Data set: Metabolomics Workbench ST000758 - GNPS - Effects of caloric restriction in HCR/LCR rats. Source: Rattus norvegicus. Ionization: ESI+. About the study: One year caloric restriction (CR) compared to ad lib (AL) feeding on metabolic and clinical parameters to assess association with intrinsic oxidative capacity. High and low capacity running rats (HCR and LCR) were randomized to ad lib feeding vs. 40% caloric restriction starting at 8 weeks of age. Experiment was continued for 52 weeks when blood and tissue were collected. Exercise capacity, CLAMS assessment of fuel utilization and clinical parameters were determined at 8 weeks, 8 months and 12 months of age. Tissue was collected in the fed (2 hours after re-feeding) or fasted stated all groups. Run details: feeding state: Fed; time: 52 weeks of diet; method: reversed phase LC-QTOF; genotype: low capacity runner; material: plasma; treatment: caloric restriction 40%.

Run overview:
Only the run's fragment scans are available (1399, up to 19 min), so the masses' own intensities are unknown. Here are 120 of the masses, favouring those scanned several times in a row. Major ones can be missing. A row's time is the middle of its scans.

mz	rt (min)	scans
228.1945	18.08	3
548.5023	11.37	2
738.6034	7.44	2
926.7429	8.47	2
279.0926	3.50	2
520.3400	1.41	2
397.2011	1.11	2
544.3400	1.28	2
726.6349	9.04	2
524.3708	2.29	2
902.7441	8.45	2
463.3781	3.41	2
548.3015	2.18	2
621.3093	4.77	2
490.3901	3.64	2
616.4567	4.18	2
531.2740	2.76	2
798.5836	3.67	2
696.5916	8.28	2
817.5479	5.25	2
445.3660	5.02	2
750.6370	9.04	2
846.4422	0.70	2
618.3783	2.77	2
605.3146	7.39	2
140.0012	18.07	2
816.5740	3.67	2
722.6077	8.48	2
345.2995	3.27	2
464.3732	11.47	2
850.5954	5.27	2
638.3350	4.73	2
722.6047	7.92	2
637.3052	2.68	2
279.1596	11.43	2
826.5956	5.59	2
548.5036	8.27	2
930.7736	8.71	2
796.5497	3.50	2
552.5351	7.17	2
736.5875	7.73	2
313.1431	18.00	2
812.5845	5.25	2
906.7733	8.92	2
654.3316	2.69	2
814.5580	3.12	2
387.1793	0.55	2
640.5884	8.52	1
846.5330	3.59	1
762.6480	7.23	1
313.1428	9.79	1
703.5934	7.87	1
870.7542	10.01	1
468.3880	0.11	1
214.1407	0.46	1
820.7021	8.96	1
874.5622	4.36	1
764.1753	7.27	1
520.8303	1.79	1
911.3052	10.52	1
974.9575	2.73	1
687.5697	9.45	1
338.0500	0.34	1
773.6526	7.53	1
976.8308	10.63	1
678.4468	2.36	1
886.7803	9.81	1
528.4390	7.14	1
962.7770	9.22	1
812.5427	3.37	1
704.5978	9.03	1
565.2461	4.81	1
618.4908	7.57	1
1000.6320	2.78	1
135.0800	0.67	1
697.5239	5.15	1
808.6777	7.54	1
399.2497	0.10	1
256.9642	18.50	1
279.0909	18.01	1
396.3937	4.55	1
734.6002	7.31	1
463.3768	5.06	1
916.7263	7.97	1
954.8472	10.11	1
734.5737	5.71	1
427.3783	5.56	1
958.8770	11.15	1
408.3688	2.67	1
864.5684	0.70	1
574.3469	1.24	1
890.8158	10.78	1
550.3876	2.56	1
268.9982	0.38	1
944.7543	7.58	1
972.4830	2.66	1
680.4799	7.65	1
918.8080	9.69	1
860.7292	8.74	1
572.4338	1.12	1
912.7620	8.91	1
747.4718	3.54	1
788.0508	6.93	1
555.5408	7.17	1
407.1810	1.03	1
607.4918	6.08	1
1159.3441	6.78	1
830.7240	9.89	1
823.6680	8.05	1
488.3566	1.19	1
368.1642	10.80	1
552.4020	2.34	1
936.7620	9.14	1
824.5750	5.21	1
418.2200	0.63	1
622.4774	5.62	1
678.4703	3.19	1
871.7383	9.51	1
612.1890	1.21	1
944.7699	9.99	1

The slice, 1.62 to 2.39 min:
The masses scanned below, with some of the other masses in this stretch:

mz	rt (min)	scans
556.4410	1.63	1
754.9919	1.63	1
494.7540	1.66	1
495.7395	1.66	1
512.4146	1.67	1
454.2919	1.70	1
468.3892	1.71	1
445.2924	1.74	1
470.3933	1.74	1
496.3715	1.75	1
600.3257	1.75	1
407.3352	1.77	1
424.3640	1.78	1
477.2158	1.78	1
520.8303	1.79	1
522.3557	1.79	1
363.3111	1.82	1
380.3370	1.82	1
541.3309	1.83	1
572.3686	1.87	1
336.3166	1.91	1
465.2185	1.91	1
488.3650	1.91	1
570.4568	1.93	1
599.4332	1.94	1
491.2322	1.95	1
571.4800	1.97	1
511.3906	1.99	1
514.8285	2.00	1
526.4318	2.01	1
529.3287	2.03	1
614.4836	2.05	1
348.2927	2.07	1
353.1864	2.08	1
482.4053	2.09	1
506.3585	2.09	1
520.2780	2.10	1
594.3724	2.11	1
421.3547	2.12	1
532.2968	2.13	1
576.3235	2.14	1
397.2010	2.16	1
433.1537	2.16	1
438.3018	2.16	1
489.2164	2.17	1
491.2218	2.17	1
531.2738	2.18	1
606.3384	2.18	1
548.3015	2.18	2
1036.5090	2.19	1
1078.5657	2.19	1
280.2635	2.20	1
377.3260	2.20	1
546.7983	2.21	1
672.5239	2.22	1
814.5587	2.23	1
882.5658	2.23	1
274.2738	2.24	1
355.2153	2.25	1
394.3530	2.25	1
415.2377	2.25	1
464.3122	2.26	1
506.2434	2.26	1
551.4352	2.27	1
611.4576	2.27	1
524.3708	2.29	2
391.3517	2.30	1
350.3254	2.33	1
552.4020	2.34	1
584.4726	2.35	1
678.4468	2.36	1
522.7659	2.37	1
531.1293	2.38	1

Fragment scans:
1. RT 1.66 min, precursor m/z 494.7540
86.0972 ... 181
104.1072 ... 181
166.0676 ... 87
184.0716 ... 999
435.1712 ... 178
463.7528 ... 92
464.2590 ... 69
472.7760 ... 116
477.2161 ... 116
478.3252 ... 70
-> By mass alone: 104.1072 C5H14NO+, 86.0972 C5H12N+. Commonly read as 104.1072 (choline), though other structures fit. No confident formula. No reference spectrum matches.

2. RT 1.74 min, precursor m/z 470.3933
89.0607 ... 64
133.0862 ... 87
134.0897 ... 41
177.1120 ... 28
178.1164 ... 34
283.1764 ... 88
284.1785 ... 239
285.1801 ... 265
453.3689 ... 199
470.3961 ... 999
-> Tentative composition C24H54NO7+. The selected precursor is its M+2 isotope peak.

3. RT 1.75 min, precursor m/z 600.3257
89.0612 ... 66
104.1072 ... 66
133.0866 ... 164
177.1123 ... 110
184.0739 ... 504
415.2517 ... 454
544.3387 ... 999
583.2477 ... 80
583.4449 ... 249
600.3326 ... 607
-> By mass alone: 133.0866 C6H13O3+, 104.1072 C5H14NO+. Commonly read as 133.0866 (polyethylene glycol unit), though other structures fit. No confident formula. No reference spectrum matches.

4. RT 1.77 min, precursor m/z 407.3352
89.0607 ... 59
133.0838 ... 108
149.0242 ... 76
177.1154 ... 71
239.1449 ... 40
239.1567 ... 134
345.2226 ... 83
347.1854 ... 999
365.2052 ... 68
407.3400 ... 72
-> Tentative composition C22H47O6+. A better scan would help confirm this. Some main peaks are unassigned, so the spectrum may be mixed.

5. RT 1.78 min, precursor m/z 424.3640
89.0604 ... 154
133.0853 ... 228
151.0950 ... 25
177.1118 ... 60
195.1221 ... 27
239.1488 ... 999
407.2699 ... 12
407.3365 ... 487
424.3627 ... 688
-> Likely Laureth-5, CCCCCCCCCCCCOCCOCCOCCOCCOCCO or a close isomer (C22H46O6, [M+NH4]+). Confidence 0.78. Class: Organooxygen compounds.
Peak formulas, by exact mass: 424.3627 C22H50NO6+ precursor; 407.3365 C22H47O6+ loss of NH3; 239.1488 C10H23O6+ loss of C12H27N

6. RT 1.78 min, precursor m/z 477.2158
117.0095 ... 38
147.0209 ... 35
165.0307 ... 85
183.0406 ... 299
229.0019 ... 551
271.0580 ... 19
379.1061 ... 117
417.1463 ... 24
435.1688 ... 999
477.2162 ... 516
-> Tentative composition C22H39O7P2+. Confidence 0.74. Class: Benzene and substituted derivatives.
Peak formulas, by exact mass: 477.2162 C22H39O7P2+ precursor; 435.1688 C19H33O7P2+ loss of C3H6; 379.1061 C15H25O7P2+ loss of C7H14; 229.0019 C5H11O6P2+; 165.0307 C5H10O4P+

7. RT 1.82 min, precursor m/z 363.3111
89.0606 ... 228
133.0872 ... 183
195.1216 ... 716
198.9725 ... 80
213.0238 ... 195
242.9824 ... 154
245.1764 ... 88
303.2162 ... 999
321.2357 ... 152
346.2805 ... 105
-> Tentative composition C20H43O5+. A better scan would help confirm this.

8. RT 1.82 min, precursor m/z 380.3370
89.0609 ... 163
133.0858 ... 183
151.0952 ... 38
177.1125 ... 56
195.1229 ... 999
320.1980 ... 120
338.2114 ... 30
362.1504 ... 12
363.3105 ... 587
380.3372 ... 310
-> Likely 3,6,9,12-Tetraoxatetracosan-1-ol, CCCCCCCCCCCCOCCOCCOCCOCCO or a close isomer (C20H42O5, [M+NH4]+). Confidence 0.79. Class: Organooxygen compounds.
Peak formulas, by exact mass: 380.3372 C20H46NO5+ precursor; 363.3105 C20H43O5+ loss of NH3; 195.1229 C8H19O5+ loss of C12H27N

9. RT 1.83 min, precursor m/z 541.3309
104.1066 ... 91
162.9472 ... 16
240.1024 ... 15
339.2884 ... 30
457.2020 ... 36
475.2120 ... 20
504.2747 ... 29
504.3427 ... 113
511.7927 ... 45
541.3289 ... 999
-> By mass alone: 104.1066 C5H14NO+. Commonly read as 104.1066 (choline), though other structures fit. No confident formula. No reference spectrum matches.

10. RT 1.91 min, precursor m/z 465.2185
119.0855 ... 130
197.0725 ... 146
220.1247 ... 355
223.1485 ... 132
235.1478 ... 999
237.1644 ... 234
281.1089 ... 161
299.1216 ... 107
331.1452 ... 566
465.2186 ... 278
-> By mass alone: 119.0855 C9H11+. No confident formula. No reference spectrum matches.

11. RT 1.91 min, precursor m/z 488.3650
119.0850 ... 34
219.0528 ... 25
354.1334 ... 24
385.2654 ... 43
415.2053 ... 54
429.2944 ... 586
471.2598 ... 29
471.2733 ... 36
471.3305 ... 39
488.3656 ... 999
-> Neutral losses: C3H9N to 429.2944. By mass alone: 119.0850 C9H11+. No confident formula. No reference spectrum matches.

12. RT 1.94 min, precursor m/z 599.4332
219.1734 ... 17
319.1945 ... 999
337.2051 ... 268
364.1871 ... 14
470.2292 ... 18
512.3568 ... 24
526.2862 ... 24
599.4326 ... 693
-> Ranked ion formulas (unconfirmed): C36H60N2O3P+, score 0.74. Top candidate: [M+H]+ of C36H59N2O3P. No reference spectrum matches.

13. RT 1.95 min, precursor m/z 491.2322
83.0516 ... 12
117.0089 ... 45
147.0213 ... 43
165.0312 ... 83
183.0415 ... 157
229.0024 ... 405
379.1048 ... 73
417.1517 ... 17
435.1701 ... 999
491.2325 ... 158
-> Tentative composition C23H41O7P2+. Confidence 0.59. Class: Benzene and substituted derivatives.
Peak formulas, by exact mass: 491.2325 C23H41O7P2+ precursor; 435.1701 C19H33O7P2+ loss of C4H8; 229.0024 C5H11O6P2+; 165.0312 C5H10O4P+; 147.0213 C5H8O3P+

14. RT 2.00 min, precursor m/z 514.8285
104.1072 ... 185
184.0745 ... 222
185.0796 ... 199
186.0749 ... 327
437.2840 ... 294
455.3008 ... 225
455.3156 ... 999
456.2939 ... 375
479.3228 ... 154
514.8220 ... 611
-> By mass alone: 104.1072 C5H14NO+. Commonly read as 104.1072 (choline), though other structures fit. No confident formula. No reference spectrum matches.

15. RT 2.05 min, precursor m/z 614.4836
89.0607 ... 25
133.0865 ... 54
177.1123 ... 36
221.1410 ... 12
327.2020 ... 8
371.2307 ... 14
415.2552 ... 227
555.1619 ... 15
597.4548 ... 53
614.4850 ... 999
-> C31H68NO10+; most likely C31H64O10 as [M+NH4]+. No structure assigned. Confidence 0.84.
Ranked candidates for C31H64O10 [M+NH4]+: CCCCCCCCCCCCCOCCOCCOCCOCCOCCOCCOCCOCCOCCO, p=0.05; CCCCCCCC(CCCCC)OCCOCCOCCOCCOCCOCCOCCOCCOCCO, p=0.05; CCCCCCCCCCCC(C)OCCOCCOCCOCCOCCOCCOCCOCCOCCO (in silico), p=0.03; other, p=0.87
Peak formulas, by exact mass: 614.4850 C31H68NO10+ precursor; 597.4548 C31H65O10+ loss of NH3; 415.2552 C18H39O10+ loss of C13H29N; 177.1123 C8H17O4+; 133.0865 C6H13O3+; 89.0607 C4H9O2+

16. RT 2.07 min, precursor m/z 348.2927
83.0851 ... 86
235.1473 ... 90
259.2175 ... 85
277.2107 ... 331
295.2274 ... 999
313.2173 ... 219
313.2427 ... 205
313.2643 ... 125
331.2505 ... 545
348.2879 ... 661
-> By mass alone: 83.0851 C6H11+. No confident formula. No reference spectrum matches.

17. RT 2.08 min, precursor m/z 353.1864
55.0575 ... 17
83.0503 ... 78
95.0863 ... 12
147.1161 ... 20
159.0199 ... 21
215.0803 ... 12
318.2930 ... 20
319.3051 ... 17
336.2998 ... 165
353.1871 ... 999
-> By mass alone: 95.0863 C7H11+, 83.0503 C5H7O+. No confident formula. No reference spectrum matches.

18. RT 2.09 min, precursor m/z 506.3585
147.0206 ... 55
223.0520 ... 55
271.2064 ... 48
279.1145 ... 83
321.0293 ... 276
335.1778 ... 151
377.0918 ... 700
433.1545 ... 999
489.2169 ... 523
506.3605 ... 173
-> Tentative composition C26H53NO6P+. Some main peaks are unassigned, so the spectrum may be mixed.

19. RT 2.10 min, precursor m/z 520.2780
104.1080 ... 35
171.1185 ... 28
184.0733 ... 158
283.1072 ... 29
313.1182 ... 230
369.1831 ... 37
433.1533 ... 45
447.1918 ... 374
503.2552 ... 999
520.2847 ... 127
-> Neutral losses: NH3 to 503.2552. Ranked ion formulas (unconfirmed): C23H43N3O8P+, score 0.27; C28H39N3NaO5+, score 0.10. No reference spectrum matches.

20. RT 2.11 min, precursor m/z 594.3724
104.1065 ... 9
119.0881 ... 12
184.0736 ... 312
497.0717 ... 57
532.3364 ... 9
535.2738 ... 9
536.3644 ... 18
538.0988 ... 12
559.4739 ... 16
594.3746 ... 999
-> C29H57NO9P+; most likely C29H56NO9P as [M+H]+. No structure assigned. Confidence 0.77. Class: Glycerophospholipids.
Peak formulas, by exact mass: 594.3746 C29H57NO9P+ precursor; 184.0736 C5H15NO4P+

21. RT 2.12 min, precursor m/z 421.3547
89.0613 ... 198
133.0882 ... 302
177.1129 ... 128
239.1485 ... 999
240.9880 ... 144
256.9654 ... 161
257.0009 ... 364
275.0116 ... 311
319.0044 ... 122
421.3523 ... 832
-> Tentative composition C23H49O6+. A better scan would help confirm this.

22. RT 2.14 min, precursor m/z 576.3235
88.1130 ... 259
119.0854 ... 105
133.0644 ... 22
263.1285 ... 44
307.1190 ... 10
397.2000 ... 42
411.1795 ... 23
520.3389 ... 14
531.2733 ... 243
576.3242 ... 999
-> By mass alone: 119.0854 C9H11+, 88.1130 C5H14N+. Ranked ion formulas (unconfirmed): C26H52NNaO9P+, score 0.35. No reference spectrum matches.

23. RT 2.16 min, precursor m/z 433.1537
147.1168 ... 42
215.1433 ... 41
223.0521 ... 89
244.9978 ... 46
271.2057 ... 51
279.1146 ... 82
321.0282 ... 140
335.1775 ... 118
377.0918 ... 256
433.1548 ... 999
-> Neutral losses: C4H8 to 377.0918, H3PO4 to 335.1775. By mass alone: 147.1168 C11H15+. Ranked ion formulas (unconfirmed): C24H27NaO4P+, score 0.10. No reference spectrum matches.

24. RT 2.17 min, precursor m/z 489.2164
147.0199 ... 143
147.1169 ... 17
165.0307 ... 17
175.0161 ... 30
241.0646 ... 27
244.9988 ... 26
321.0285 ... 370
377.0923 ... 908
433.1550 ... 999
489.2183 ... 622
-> Tentative composition C23H39O7P2+. This ion alone may not settle the call. Confidence 0.55.
Peak formulas, by exact mass: 489.2183 C23H39O7P2+ precursor; 433.1550 C19H31O7P2+ loss of C4H8; 377.0923 C15H23O7P2+ loss of C8H16; 321.0285 C11H15O7P2+ loss of C12H24; 147.0199 C5H8O3P+

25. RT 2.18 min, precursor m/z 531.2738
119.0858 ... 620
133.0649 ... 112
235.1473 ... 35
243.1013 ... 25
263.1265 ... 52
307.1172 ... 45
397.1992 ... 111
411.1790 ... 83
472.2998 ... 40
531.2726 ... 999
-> Tentative composition C33H39O6+. This ion alone may not settle the call. Confidence 0.81.
Peak formulas, by exact mass: 531.2726 C33H39O6+ precursor; 411.1790 C24H27O6+ loss of C9H12; 307.1172 C16H19O6+; 235.1473 C18H19+; 133.0649 C9H9O+; 119.0858 C9H11+

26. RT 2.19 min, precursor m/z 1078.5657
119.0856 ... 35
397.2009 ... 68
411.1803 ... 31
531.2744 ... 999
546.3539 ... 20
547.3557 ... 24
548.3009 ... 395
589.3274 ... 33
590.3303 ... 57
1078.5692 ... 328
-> Tentative composition C66H80NO12+. This ion alone may not settle the call. Some main peaks are unassigned, so the spectrum may be mixed.

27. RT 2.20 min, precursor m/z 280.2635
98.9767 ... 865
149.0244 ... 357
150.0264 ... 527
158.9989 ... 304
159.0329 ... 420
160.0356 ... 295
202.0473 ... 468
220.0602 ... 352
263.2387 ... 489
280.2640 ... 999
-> The ion is C18H34NO+. A better scan would help confirm this. Some main peaks are unassigned, so the spectrum may be mixed.

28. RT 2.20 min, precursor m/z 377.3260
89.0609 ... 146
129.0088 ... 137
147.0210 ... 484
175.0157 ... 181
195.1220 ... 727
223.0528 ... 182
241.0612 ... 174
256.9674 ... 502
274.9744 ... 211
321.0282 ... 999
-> Tentative composition C21H45O5+.

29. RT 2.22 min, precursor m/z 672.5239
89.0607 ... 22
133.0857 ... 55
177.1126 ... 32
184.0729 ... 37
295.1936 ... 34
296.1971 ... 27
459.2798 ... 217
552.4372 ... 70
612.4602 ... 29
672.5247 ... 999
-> C34H74NO11+; most likely C34H70O11 as [M+NH4]+. No structure assigned. Confidence 0.83. Class: Organooxygen compounds.
Ranked candidates for C34H70O11 [M+NH4]+: CCCCCCCCCCCCCCOCCOCCOCCOCCOCCOCCOCCOCCOCCOCCO, p=0.35; CCCCCCCCCCCCC(C)OCCOCCOCCOCCOCCOCCOCCOCCOCCOCCO (in silico), p=0.05; other, p=0.60
Peak formulas, by exact mass: 672.5247 C34H74NO11+ precursor; 552.4372 C33H60O6+•; 459.2798 C20H43O11+; 296.1971 C17H28O4+•; 295.1936 C20H25NO+•; 177.1126 C8H17O4+; 133.0857 C6H13O3+; 89.0607 C4H9O2+

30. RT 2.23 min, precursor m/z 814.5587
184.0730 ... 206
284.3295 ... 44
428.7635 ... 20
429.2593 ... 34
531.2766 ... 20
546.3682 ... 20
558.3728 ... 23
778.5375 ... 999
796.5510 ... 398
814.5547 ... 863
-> Neutral losses: H2O to 796.5510, 2 H2O to 778.5375. No confident formula. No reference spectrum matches.

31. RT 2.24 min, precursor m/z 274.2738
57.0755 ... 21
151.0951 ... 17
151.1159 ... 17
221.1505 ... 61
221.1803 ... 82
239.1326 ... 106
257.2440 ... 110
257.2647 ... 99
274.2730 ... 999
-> Tentative composition C16H36NO2+.

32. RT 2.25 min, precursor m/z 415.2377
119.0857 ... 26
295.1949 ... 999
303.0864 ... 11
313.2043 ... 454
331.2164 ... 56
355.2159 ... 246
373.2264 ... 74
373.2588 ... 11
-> Neutral losses: C2H4O2 to 355.2159. Ranked ion formulas (unconfirmed): C27H31N2O2+, score 0.56; C18H41O6P2+, score 0.14. Top candidate: [M+H]+ of C27H30N2O2. Assuming C27H31N2O2+: peaks explained: 373.2264 C25H29N2O+, 355.2159 C25H27N2+, 331.2164 C23H27N2+. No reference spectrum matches.

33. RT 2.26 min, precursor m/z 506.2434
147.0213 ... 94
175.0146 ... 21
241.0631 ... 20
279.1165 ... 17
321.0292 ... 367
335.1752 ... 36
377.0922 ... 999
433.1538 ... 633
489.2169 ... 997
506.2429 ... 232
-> C23H42NO7P2+; most likely C23H38O7P2 as [M+NH4]+. No structure assigned. Confidence 0.81.
Ranked candidates for C23H38O7P2 [M+NH4]+: CC(C)(C)c1cc(C(C)(C)C)c(OP2OCC3(CO2)COP(=O)(O)OC3)c(C(C)(C)C)c1 (in silico), p=0.18; other, p=0.82
Peak formulas, by exact mass: 506.2429 C23H42NO7P2+ precursor; 489.2169 C23H39O7P2+ loss of NH3; 433.1538 C19H31O7P2+ loss of C4H11N; 377.0922 C15H23O7P2+ loss of C8H19N; 321.0292 C11H15O7P2+ loss of C12H27N; 147.0213 C5H8O3P+

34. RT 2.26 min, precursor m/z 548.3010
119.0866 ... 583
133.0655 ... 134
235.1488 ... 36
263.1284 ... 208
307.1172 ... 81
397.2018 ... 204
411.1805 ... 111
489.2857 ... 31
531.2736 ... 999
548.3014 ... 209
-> C33H42NO6+; most likely C33H38O6 as [M+NH4]+. No structure assigned. Confidence 0.90.
Peak formulas, by exact mass: 548.3014 C33H42NO6+ precursor; 531.2736 C33H39O6+ loss of NH3; 411.1805 C24H27O6+ loss of C9H15N; 397.2018 C24H29O5+ loss of C9H13NO; 307.1172 C16H19O6+; 263.1284 C15H19O4+; 133.0655 C9H9O+; 119.0866 C9H11+

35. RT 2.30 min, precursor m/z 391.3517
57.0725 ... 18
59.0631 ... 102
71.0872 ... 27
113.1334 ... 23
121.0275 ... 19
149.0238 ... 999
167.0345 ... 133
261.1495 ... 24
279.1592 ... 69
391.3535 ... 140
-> Tentative composition C21H47N2O4+. This ion alone may not settle the call.

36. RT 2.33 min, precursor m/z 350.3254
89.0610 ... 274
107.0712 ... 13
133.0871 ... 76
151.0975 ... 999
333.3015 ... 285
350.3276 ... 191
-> [M+NH4]+ of C19H40O4; a weak lead is 2-[2-(2-tridecoxyethoxy)ethoxy]ethanol, CCCCCCCCCCCCCOCCOCCOCCO or something close to it. Confidence 0.51. Class: Organooxygen compounds.
Peak formulas, by exact mass: 350.3276 C19H44NO4+ precursor; 333.3015 C19H41O4+ loss of NH3; 151.0975 C6H15O4+ loss of C13H29N

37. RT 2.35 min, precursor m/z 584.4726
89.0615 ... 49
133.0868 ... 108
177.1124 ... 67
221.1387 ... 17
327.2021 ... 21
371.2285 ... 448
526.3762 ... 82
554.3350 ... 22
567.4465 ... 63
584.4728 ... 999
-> [M+NH4]+ of C30H62O9; a weak lead is CCCCCCCCCCCCCCOCCOCCOCCOCCOCCOCCOCCOCCO or something close to it. Confidence 0.51. Class: Organooxygen compounds.
Ranked candidates for C30H62O9 [M+NH4]+: CCCCCCCCCCCCCCOCCOCCOCCOCCOCCOCCOCCOCCO, p=0.39; CCCCCCCCCCCCC(C)OCCOCCOCCOCCOCCOCCOCCOCCO (in silico), p=0.05; other, p=0.56
Peak formulas, by exact mass: 584.4728 C30H66NO9+ precursor; 567.4465 C30H63O9+ loss of NH3; 371.2285 C16H35O9+; 327.2021 C14H31O8+; 177.1124 C8H17O4+; 133.0868 C6H13O3+

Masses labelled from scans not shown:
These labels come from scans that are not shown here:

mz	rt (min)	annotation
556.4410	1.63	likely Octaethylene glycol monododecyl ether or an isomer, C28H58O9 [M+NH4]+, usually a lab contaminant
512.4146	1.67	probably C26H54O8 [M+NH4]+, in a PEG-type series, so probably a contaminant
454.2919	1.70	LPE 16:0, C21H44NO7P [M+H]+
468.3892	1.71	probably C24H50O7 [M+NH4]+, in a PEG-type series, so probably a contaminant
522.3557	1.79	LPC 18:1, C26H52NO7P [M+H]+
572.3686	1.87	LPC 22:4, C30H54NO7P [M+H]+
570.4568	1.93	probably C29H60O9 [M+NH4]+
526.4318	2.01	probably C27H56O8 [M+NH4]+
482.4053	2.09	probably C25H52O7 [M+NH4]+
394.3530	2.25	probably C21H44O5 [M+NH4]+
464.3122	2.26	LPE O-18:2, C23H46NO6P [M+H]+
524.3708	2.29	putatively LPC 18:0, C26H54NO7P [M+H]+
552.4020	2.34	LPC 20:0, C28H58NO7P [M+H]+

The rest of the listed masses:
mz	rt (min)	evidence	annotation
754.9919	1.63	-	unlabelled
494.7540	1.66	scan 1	unlabelled
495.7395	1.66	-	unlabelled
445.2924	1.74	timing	probably [M+K]+ of the molecule that gives 424.3640 (likely Laureth-5 or an isomer), usually a lab contaminant
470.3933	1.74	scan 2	perhaps an isotope peak of C24H54NO7+
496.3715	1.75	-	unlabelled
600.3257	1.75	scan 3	unlabelled
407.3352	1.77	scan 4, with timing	probably [M+H]+ of the molecule that gives 424.3640 (likely Laureth-5 or an isomer), usually a lab contaminant
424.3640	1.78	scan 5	likely Laureth-5 or an isomer, C22H46O6 [M+NH4]+, usually a lab contaminant
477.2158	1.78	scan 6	tentatively C22H39O7P2+
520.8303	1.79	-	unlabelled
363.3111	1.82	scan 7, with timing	probably [M+H]+ of the molecule that gives 380.3370 (likely 3,6,9,12-Tetraoxatetracosan-1-ol or an isomer), usually a lab contaminant
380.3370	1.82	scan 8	likely 3,6,9,12-Tetraoxatetracosan-1-ol or an isomer, C20H42O5 [M+NH4]+, usually a lab contaminant
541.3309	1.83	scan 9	unlabelled
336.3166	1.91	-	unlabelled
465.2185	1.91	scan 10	unlabelled
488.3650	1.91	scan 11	unlabelled
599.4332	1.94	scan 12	unlabelled
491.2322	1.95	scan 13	tentatively C23H41O7P2+
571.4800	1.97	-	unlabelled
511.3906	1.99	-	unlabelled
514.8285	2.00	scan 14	unlabelled
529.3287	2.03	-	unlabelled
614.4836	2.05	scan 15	probably C31H64O10 [M+NH4]+
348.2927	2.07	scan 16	unlabelled
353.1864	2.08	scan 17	unlabelled
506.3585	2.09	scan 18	tentatively C26H53NO6P+ (the spectrum may be mixed)
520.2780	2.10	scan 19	unlabelled
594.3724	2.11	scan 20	probably C29H56NO9P [M+H]+
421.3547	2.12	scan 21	tentatively C23H49O6+
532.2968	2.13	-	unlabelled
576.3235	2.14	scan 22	unlabelled
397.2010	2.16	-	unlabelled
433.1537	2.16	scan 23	unlabelled
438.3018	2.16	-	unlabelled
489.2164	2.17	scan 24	tentatively C23H39O7P2+
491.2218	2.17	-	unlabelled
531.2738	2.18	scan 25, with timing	probably [M+H]+ of the molecule that gives 548.3015 (C33H38O6)
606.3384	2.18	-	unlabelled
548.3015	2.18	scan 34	probably C33H38O6 [M+NH4]+
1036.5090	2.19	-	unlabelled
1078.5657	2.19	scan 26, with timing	probably [2M+NH4]+ of the molecule that gives 548.3015 (C33H38O6)
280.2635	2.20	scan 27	probably C18H34NO+ (the spectrum may be mixed)
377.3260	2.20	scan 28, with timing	probably [M+H]+ of the molecule that gives 394.3530 (C21H44O5)
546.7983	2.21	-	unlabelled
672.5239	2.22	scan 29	probably C34H70O11 [M+NH4]+
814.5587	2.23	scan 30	unlabelled
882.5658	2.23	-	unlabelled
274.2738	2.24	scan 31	tentatively C16H36NO2+
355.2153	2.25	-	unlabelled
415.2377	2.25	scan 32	unlabelled
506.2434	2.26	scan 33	probably C23H38O7P2 [M+NH4]+
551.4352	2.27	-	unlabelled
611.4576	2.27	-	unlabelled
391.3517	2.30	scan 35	tentatively C21H47N2O4+
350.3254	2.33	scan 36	tentatively 2-[2-(2-tridecoxyethoxy)ethoxy]ethanol or an isomer, C19H40O4 [M+NH4]+, usually a lab contaminant
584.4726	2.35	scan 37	tentatively CCCCCCCCCCCCCCOCCOCCOCCOCCOCCOCCOCCOCCO or an isomer, C30H62O9 [M+NH4]+, usually a lab contaminant
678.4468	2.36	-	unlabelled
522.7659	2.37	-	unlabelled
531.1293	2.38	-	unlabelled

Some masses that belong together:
- At 1.78 min, 3 masses probably come from one molecule, likely Laureth-5 or an isomer (C22H46O6), usually a lab contaminant: 424.3640 [M+NH4]+, 407.3352 [M+H]+ and 445.2924 [M+K]+.
- At 1.82 min, 2 masses probably come from one molecule, likely 3,6,9,12-Tetraoxatetracosan-1-ol or an isomer (C20H42O5), usually a lab contaminant: 380.3370 [M+NH4]+ and 363.3111 [M+H]+.
- At 2.18 min, 3 masses probably come from one molecule, C33H38O6: 548.3015 [M+NH4]+, 531.2738 [M+H]+ and 1078.5657 [2M+NH4]+.
- At 2.25 min, 2 masses probably come from one molecule, C21H44O5: 394.3530 [M+NH4]+ and 377.3260 [M+H]+.